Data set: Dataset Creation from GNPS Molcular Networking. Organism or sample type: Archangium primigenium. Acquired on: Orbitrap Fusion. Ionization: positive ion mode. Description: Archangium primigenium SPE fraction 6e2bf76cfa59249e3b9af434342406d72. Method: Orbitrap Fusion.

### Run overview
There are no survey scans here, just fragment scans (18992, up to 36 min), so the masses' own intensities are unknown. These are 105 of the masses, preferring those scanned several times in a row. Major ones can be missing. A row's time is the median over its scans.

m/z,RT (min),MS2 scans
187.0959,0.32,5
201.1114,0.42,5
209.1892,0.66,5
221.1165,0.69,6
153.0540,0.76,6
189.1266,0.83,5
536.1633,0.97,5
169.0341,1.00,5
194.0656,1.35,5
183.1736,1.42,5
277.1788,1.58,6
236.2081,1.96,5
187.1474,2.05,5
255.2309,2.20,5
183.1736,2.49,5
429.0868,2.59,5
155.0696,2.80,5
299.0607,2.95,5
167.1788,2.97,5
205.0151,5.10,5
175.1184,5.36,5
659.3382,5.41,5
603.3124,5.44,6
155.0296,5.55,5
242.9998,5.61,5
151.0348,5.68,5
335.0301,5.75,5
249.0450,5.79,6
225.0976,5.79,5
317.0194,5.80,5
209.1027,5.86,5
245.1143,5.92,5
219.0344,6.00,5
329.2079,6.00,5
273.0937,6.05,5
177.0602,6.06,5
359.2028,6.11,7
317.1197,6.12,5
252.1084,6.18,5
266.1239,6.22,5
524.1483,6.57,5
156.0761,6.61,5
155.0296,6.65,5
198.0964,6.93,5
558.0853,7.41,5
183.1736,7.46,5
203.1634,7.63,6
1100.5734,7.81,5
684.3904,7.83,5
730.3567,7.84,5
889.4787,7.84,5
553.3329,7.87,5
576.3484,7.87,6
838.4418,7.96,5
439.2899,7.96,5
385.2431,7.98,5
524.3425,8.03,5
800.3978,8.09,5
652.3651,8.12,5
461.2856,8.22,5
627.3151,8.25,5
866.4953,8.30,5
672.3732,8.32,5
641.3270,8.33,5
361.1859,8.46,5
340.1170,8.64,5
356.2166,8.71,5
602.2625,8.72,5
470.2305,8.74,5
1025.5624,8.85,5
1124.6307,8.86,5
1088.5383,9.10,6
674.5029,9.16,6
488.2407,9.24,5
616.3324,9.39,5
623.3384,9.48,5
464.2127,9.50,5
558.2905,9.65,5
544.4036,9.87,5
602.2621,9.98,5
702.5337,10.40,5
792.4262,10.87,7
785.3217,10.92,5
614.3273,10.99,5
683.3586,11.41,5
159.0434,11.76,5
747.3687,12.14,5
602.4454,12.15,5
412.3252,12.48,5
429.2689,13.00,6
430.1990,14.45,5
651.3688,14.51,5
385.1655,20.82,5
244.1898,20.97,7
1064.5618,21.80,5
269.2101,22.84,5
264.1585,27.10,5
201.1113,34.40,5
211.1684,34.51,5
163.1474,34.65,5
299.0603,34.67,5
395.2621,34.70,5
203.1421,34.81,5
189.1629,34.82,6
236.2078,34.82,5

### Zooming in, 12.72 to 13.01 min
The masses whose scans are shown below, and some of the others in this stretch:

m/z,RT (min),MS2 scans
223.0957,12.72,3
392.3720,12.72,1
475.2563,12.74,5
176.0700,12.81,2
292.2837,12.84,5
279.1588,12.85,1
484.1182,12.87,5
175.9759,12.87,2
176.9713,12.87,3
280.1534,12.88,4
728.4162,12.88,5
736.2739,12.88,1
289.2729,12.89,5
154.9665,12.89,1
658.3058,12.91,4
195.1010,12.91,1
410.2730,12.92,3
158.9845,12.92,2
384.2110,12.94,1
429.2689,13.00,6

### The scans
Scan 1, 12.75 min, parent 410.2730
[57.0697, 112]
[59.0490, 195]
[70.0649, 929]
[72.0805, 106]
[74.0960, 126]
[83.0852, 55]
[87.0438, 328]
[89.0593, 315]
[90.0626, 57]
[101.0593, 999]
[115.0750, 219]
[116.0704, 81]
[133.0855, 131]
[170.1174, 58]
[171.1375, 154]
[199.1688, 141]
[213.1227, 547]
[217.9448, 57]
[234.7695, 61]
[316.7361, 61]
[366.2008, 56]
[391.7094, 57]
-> Small ions: 171.1375 C10H19O2+, 170.1174 C9H16NO2+, 133.0855 C6H13O3+, 116.0704 C5H10NO2+, 115.0750 C6H11O2+, 101.0593 C5H9O2+, 89.0593 C4H9O2+, 87.0438 C4H7O2+, 83.0852 C6H11+, 74.0960 C4H12N+, 72.0805 C4H10N+, 70.0649 C4H8N+, 59.0490 C3H7O+, 57.0697 C4H9+. Possible markers: 89.0593 (polyethylene glycol unit), 70.0649 (proline immonium). No confident formula. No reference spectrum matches.

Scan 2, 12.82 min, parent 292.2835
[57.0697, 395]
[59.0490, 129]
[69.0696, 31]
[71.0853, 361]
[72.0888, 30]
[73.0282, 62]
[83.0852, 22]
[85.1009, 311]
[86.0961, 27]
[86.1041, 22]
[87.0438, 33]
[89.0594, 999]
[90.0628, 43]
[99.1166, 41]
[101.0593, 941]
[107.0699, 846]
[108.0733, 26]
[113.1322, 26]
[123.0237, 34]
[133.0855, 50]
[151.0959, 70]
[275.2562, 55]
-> Likely formula C16H34O3 ([M+NH4]+, ion C16H38NO3+). Likely class: Organooxygen compounds.
Annotated peaks:
- m/z 275.2562 C16H35O3+ loss of NH3
- m/z 107.0699 C4H11O3+
- m/z 101.0593 C5H9O2+
- m/z 99.1166 C7H15+
- m/z 85.1009 C6H13+
- m/z 73.0282 C3H5O2+
- m/z 71.0853 C5H11+
- m/z 59.0490 C3H7O+
- m/z 57.0697 C4H9+
Structure candidates for C16H34O3 [M+NH4]+, most likely first:
- 2-(2-dodecoxyethoxy)ethanol, CCCCCCCCCCCCOCCOCCO 0.10
- not listed 0.90

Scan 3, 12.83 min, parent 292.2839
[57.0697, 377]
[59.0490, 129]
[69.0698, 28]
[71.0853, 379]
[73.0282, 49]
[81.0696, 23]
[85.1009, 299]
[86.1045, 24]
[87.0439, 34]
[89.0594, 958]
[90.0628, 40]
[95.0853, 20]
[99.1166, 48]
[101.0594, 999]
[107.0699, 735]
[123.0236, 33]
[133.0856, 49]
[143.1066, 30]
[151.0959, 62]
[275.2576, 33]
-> Likely formula C16H34O3 ([M+NH4]+, ion C16H38NO3+). Likely class: Organooxygen compounds.
Annotated peaks:
- m/z 107.0699 C4H11O3+
- m/z 101.0594 C5H9O2+
- m/z 99.1166 C7H15+
- m/z 85.1009 C6H13+
- m/z 73.0282 C3H5O2+
- m/z 71.0853 C5H11+
- m/z 59.0490 C3H7O+
- m/z 57.0697 C4H9+
Structure candidates for C16H34O3 [M+NH4]+, most likely first:
- 2-(2-dodecoxyethoxy)ethanol, CCCCCCCCCCCCOCCOCCO 0.10
- not listed 0.90

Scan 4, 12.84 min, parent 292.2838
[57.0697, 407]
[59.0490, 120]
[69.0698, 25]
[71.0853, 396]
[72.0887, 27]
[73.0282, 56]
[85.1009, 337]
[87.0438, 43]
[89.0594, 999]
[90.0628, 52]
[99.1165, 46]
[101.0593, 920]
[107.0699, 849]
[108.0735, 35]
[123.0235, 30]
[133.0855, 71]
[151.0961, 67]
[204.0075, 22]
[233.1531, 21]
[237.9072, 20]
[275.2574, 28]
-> Likely formula C16H34O3 ([M+NH4]+, ion C16H38NO3+). Likely class: Organooxygen compounds.
Annotated peaks:
- m/z 107.0699 C4H11O3+
- m/z 101.0593 C5H9O2+
- m/z 99.1165 C7H15+
- m/z 87.0438 C4H7O2+
- m/z 85.1009 C6H13+
- m/z 73.0282 C3H5O2+
- m/z 71.0853 C5H11+
- m/z 59.0490 C3H7O+
- m/z 57.0697 C4H9+
Structure candidates for C16H34O3 [M+NH4]+, most likely first:
- 2-(2-dodecoxyethoxy)ethanol, CCCCCCCCCCCCOCCOCCO 0.10
- not listed 0.90

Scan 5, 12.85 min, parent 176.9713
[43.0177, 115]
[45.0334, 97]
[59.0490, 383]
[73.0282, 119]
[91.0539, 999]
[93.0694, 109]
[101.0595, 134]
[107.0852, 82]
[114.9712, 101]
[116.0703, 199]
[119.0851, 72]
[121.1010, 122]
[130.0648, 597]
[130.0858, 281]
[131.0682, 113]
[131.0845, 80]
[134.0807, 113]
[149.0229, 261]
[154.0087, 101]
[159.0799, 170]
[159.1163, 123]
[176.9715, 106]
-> No confident formula. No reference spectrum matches.

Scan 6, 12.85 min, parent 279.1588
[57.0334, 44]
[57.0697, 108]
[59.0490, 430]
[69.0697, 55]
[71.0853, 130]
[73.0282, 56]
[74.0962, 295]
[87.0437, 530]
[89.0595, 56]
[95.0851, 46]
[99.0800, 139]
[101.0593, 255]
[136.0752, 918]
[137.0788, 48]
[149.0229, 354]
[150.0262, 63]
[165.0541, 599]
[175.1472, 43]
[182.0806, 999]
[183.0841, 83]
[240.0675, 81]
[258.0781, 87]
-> Small ions: 101.0593 C5H9O2+, 99.0800 C6H11O+, 89.0595 C4H9O2+, 87.0437 C4H7O2+, 74.0962 C4H12N+, 73.0282 C3H5O2+, 71.0853 C5H11+, 69.0697 C5H9+, 59.0490 C3H7O+, 57.0697 C4H9+. No confident formula. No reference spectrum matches.

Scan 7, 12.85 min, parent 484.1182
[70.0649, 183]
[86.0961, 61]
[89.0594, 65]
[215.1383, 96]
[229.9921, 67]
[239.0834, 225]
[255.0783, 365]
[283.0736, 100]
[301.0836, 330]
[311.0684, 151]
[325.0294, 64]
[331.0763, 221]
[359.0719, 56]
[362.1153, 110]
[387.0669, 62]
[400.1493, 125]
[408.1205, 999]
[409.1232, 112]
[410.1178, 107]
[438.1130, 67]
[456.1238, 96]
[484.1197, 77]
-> Precursor loses C2H2O3 to 410.1178. Small ions: 89.0594 C4H9O2+, 86.0961 C5H12N+, 70.0649 C4H8N+. Possible markers: 70.0649 (proline immonium). Candidate ion formulas, none certain: C20H26N3O7S2+, score 0.16. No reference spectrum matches.

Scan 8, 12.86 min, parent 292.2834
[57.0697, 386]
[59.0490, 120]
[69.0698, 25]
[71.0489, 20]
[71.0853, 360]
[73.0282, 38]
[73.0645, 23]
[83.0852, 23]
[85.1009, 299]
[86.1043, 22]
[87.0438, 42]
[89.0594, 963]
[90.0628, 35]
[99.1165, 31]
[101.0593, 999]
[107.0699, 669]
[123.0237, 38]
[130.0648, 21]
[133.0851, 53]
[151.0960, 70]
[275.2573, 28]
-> Likely formula C16H34O3 ([M+NH4]+, ion C16H38NO3+). Likely class: Organooxygen compounds.
Annotated peaks:
- m/z 107.0699 C4H11O3+
- m/z 101.0593 C5H9O2+
- m/z 87.0438 C4H7O2+
- m/z 85.1009 C6H13+
- m/z 71.0853 C5H11+
- m/z 59.0490 C3H7O+
- m/z 57.0697 C4H9+
Structure candidates for C16H34O3 [M+NH4]+, most likely first:
- 2-(2-dodecoxyethoxy)ethanol, CCCCCCCCCCCCOCCOCCO 0.10
- not listed 0.90

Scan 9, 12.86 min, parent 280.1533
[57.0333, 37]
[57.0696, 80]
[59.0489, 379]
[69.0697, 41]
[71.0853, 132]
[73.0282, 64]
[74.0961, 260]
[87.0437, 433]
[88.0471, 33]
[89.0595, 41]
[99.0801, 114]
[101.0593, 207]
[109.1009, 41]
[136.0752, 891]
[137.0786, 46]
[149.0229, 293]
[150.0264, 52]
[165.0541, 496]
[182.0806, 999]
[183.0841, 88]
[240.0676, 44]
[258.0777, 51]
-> The ion is C15H22NO4+. Likely class: Carboxylic acids and derivatives.
Annotated peaks:
- m/z 182.0806 C9H12NO3+ loss of C6H10O
- m/z 165.0541 C9H9O3+
- m/z 149.0229 C8H5O3+
- m/z 136.0752 C8H10NO+
- m/z 109.1009 C8H13+
- m/z 101.0593 C5H9O2+
- m/z 99.0801 C6H11O+
- m/z 87.0437 C4H7O2+
- m/z 74.0961 C4H12N+
- m/z 73.0282 C3H5O2+
- m/z 71.0853 C5H11+
- m/z 69.0697 C5H9+
- m/z 59.0489 C3H7O+
- m/z 57.0696 C4H9+

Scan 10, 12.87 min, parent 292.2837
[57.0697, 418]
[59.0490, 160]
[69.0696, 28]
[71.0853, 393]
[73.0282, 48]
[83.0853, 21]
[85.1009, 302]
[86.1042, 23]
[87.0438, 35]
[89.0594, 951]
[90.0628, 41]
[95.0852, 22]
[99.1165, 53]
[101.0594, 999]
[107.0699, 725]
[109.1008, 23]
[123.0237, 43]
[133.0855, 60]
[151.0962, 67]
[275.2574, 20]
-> Likely formula C16H34O3 ([M+NH4]+, ion C16H38NO3+). Likely class: Organooxygen compounds.
Annotated peaks:
- m/z 107.0699 C4H11O3+
- m/z 101.0594 C5H9O2+
- m/z 99.1165 C7H15+
- m/z 85.1009 C6H13+
- m/z 73.0282 C3H5O2+
- m/z 71.0853 C5H11+
- m/z 59.0490 C3H7O+
- m/z 57.0697 C4H9+
Structure candidates for C16H34O3 [M+NH4]+, most likely first:
- 2-(2-dodecoxyethoxy)ethanol, CCCCCCCCCCCCOCCOCCO 0.10
- not listed 0.90

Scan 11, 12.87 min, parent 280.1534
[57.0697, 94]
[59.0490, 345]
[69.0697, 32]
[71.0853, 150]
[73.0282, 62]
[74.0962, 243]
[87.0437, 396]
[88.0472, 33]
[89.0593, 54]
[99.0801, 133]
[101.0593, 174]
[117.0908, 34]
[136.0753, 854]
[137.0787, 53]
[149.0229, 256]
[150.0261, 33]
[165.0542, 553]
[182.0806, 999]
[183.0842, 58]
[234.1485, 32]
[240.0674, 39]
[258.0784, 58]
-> The ion is C15H22NO4+. Likely class: Carboxylic acids and derivatives.
Annotated peaks:
- m/z 182.0806 C9H12NO3+ loss of C6H10O
- m/z 165.0542 C9H9O3+
- m/z 149.0229 C8H5O3+
- m/z 136.0753 C8H10NO+
- m/z 101.0593 C5H9O2+
- m/z 99.0801 C6H11O+
- m/z 87.0437 C4H7O2+
- m/z 74.0962 C4H12N+
- m/z 73.0282 C3H5O2+
- m/z 71.0853 C5H11+
- m/z 59.0490 C3H7O+
- m/z 57.0697 C4H9+

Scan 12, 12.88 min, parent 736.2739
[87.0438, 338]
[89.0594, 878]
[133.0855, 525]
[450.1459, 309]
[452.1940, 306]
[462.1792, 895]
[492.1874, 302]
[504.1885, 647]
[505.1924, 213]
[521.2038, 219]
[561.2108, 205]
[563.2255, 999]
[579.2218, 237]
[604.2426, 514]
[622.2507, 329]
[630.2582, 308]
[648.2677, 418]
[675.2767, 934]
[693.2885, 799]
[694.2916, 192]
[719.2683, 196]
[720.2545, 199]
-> Small ions: 133.0855 C6H13O3+, 89.0594 C4H9O2+, 87.0438 C4H7O2+. Possible markers: 133.0855 (polyethylene glycol unit), 89.0594 (polyethylene glycol unit). No confident formula. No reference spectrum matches.

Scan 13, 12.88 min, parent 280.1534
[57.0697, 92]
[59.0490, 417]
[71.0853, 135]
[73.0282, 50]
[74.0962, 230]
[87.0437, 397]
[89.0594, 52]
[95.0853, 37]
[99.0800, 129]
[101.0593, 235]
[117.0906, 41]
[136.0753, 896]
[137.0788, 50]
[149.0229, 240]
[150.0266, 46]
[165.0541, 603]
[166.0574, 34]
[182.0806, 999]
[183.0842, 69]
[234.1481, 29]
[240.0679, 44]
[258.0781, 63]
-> The ion is C15H22NO4+. Likely class: Carboxylic acids and derivatives.
Annotated peaks:
- m/z 182.0806 C9H12NO3+ loss of C6H10O
- m/z 165.0541 C9H9O3+
- m/z 149.0229 C8H5O3+
- m/z 136.0753 C8H10NO+
- m/z 117.0906 C6H13O2+
- m/z 101.0593 C5H9O2+
- m/z 99.0800 C6H11O+
- m/z 87.0437 C4H7O2+
- m/z 74.0962 C4H12N+
- m/z 73.0282 C3H5O2+
- m/z 71.0853 C5H11+
- m/z 59.0490 C3H7O+
- m/z 57.0697 C4H9+

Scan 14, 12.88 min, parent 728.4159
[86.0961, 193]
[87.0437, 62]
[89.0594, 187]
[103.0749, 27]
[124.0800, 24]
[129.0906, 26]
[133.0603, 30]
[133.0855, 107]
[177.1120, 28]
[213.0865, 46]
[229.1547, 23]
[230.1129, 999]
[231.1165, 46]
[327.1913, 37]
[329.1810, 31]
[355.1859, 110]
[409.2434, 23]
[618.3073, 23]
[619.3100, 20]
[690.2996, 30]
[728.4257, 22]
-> Small ions: 133.0855 C6H13O3+, 89.0594 C4H9O2+, 87.0437 C4H7O2+, 86.0961 C5H12N+. Possible markers: 89.0594 (polyethylene glycol unit), 86.0961 (leucine or isoleucine immonium). No confident formula. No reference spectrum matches.

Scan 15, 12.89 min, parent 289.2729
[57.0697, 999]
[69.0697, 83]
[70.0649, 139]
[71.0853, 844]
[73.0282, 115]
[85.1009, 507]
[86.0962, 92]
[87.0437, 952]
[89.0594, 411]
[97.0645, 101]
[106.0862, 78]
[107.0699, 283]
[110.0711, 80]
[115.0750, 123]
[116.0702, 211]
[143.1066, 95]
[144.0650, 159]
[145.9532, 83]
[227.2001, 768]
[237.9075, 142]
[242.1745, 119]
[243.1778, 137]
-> Small ions: 107.0699 C4H11O3+, 89.0594 C4H9O2+, 87.0437 C4H7O2+, 86.0962 C5H12N+, 85.1009 C6H13+, 73.0282 C3H5O2+, 71.0853 C5H11+, 70.0649 C4H8N+, 69.0697 C5H9+, 57.0697 C4H9+. Possible markers: 89.0594 (polyethylene glycol unit). No confident formula. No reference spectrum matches.

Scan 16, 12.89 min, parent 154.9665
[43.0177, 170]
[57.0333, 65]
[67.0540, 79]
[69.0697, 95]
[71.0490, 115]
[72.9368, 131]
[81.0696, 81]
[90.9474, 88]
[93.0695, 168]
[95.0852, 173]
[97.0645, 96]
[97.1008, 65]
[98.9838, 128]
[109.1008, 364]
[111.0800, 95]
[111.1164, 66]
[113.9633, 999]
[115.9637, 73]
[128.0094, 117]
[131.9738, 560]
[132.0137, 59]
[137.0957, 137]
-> Reads as iron adduct ion (FeC4H5NO2+).

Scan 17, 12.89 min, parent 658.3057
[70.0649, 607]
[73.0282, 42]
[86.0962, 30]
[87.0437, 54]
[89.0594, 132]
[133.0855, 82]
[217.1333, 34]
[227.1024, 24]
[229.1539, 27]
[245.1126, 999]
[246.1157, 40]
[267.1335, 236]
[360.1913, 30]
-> Best ion formula, uncertain: C32H44N5O10+.
Annotated peaks:
- m/z 267.1335 C13H19N2O4+
- m/z 245.1126 C10H17N2O5+
- m/z 133.0855 C6H13O3+
- m/z 89.0594 C4H9O2+
- m/z 87.0437 C4H7O2+
- m/z 73.0282 C3H5O2+
- m/z 70.0649 C4H8N+

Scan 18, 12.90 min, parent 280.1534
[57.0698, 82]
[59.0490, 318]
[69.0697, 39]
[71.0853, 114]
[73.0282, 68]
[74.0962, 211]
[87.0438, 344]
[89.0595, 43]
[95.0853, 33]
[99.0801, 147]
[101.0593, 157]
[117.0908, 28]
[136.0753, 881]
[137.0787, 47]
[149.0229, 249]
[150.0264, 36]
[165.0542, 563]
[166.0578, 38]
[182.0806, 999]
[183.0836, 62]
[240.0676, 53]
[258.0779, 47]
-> [M+H]+ of C15H21NO4; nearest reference CCCCCC(=O)NC(Cc1ccc(O)cc1)C(=O)O, or a close isomer.
Annotated peaks:
- m/z 182.0806 C9H12NO3+ loss of C6H10O
- m/z 165.0542 C9H9O3+
- m/z 136.0753 C8H10NO+
- m/z 99.0801 C6H11O+
- m/z 71.0853 C5H11+

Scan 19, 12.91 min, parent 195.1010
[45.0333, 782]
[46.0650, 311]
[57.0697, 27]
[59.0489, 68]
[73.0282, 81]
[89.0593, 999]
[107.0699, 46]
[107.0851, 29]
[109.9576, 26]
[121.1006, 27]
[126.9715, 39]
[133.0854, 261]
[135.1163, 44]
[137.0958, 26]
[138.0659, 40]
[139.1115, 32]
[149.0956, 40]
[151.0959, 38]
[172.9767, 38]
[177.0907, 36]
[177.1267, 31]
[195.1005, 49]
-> Likely formula C11H14O3 ([M+H]+, ion C11H15O3+).
Annotated peaks:
- m/z 195.1005 C11H15O3+ (precursor)
- m/z 107.0699 C4H11O3+ loss of C7H4
- m/z 73.0282 C3H5O2+
- m/z 59.0489 C3H7O+
- m/z 45.0333 C2H5O+

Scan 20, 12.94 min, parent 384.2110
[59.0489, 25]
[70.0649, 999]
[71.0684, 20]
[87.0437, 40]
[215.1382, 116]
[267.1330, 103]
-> Likely formula C18H29N3O6 ([M+H]+, ion C18H30N3O6+).
Annotated peaks:
- m/z 267.1330 C13H19N2O4+
- m/z 215.1382 C10H19N2O3+
- m/z 87.0437 C4H7O2+
- m/z 70.0649 C4H8N+

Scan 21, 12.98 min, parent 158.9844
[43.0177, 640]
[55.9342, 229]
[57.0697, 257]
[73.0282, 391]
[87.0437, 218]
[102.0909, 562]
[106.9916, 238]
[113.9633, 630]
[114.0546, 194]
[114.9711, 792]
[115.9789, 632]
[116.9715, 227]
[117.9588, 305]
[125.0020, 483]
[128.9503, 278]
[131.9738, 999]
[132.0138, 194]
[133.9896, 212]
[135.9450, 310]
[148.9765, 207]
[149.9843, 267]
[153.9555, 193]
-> Reads as iron adduct ion (FeC3H7N2O2+).

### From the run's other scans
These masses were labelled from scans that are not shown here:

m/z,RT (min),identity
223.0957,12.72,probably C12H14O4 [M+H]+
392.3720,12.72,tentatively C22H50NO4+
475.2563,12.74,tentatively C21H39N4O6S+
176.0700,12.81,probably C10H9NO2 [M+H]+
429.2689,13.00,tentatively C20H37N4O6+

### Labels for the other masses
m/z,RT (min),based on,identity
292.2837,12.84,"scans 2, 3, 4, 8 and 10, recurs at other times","probably C16H34O3 [M+NH4]+ (perhaps background, or a peak's tail)"
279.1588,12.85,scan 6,unlabelled
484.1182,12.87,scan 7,unlabelled
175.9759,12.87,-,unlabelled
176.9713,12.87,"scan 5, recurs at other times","unlabelled (perhaps background, or a peak's tail)"
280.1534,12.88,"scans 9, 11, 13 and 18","tentatively CCCCCC(=O)NC(Cc1ccc(O)cc1)C(=O)O or an isomer, C15H21NO4 [M+H]+"
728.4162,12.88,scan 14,unlabelled
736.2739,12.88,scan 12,unlabelled
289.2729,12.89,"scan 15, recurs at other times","unlabelled (perhaps background, or a peak's tail)"
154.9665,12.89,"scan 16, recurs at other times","probably an iron adduct ion (perhaps background, or a peak's tail)"
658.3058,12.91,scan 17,tentatively C32H44N5O10+
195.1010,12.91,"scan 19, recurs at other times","probably C11H14O3 [M+H]+ (perhaps background, or a peak's tail)"
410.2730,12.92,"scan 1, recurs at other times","unlabelled (perhaps background, or a peak's tail)"
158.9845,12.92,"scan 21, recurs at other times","probably an iron adduct ion (perhaps background, or a peak's tail)"
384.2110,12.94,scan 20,probably C18H29N3O6 [M+H]+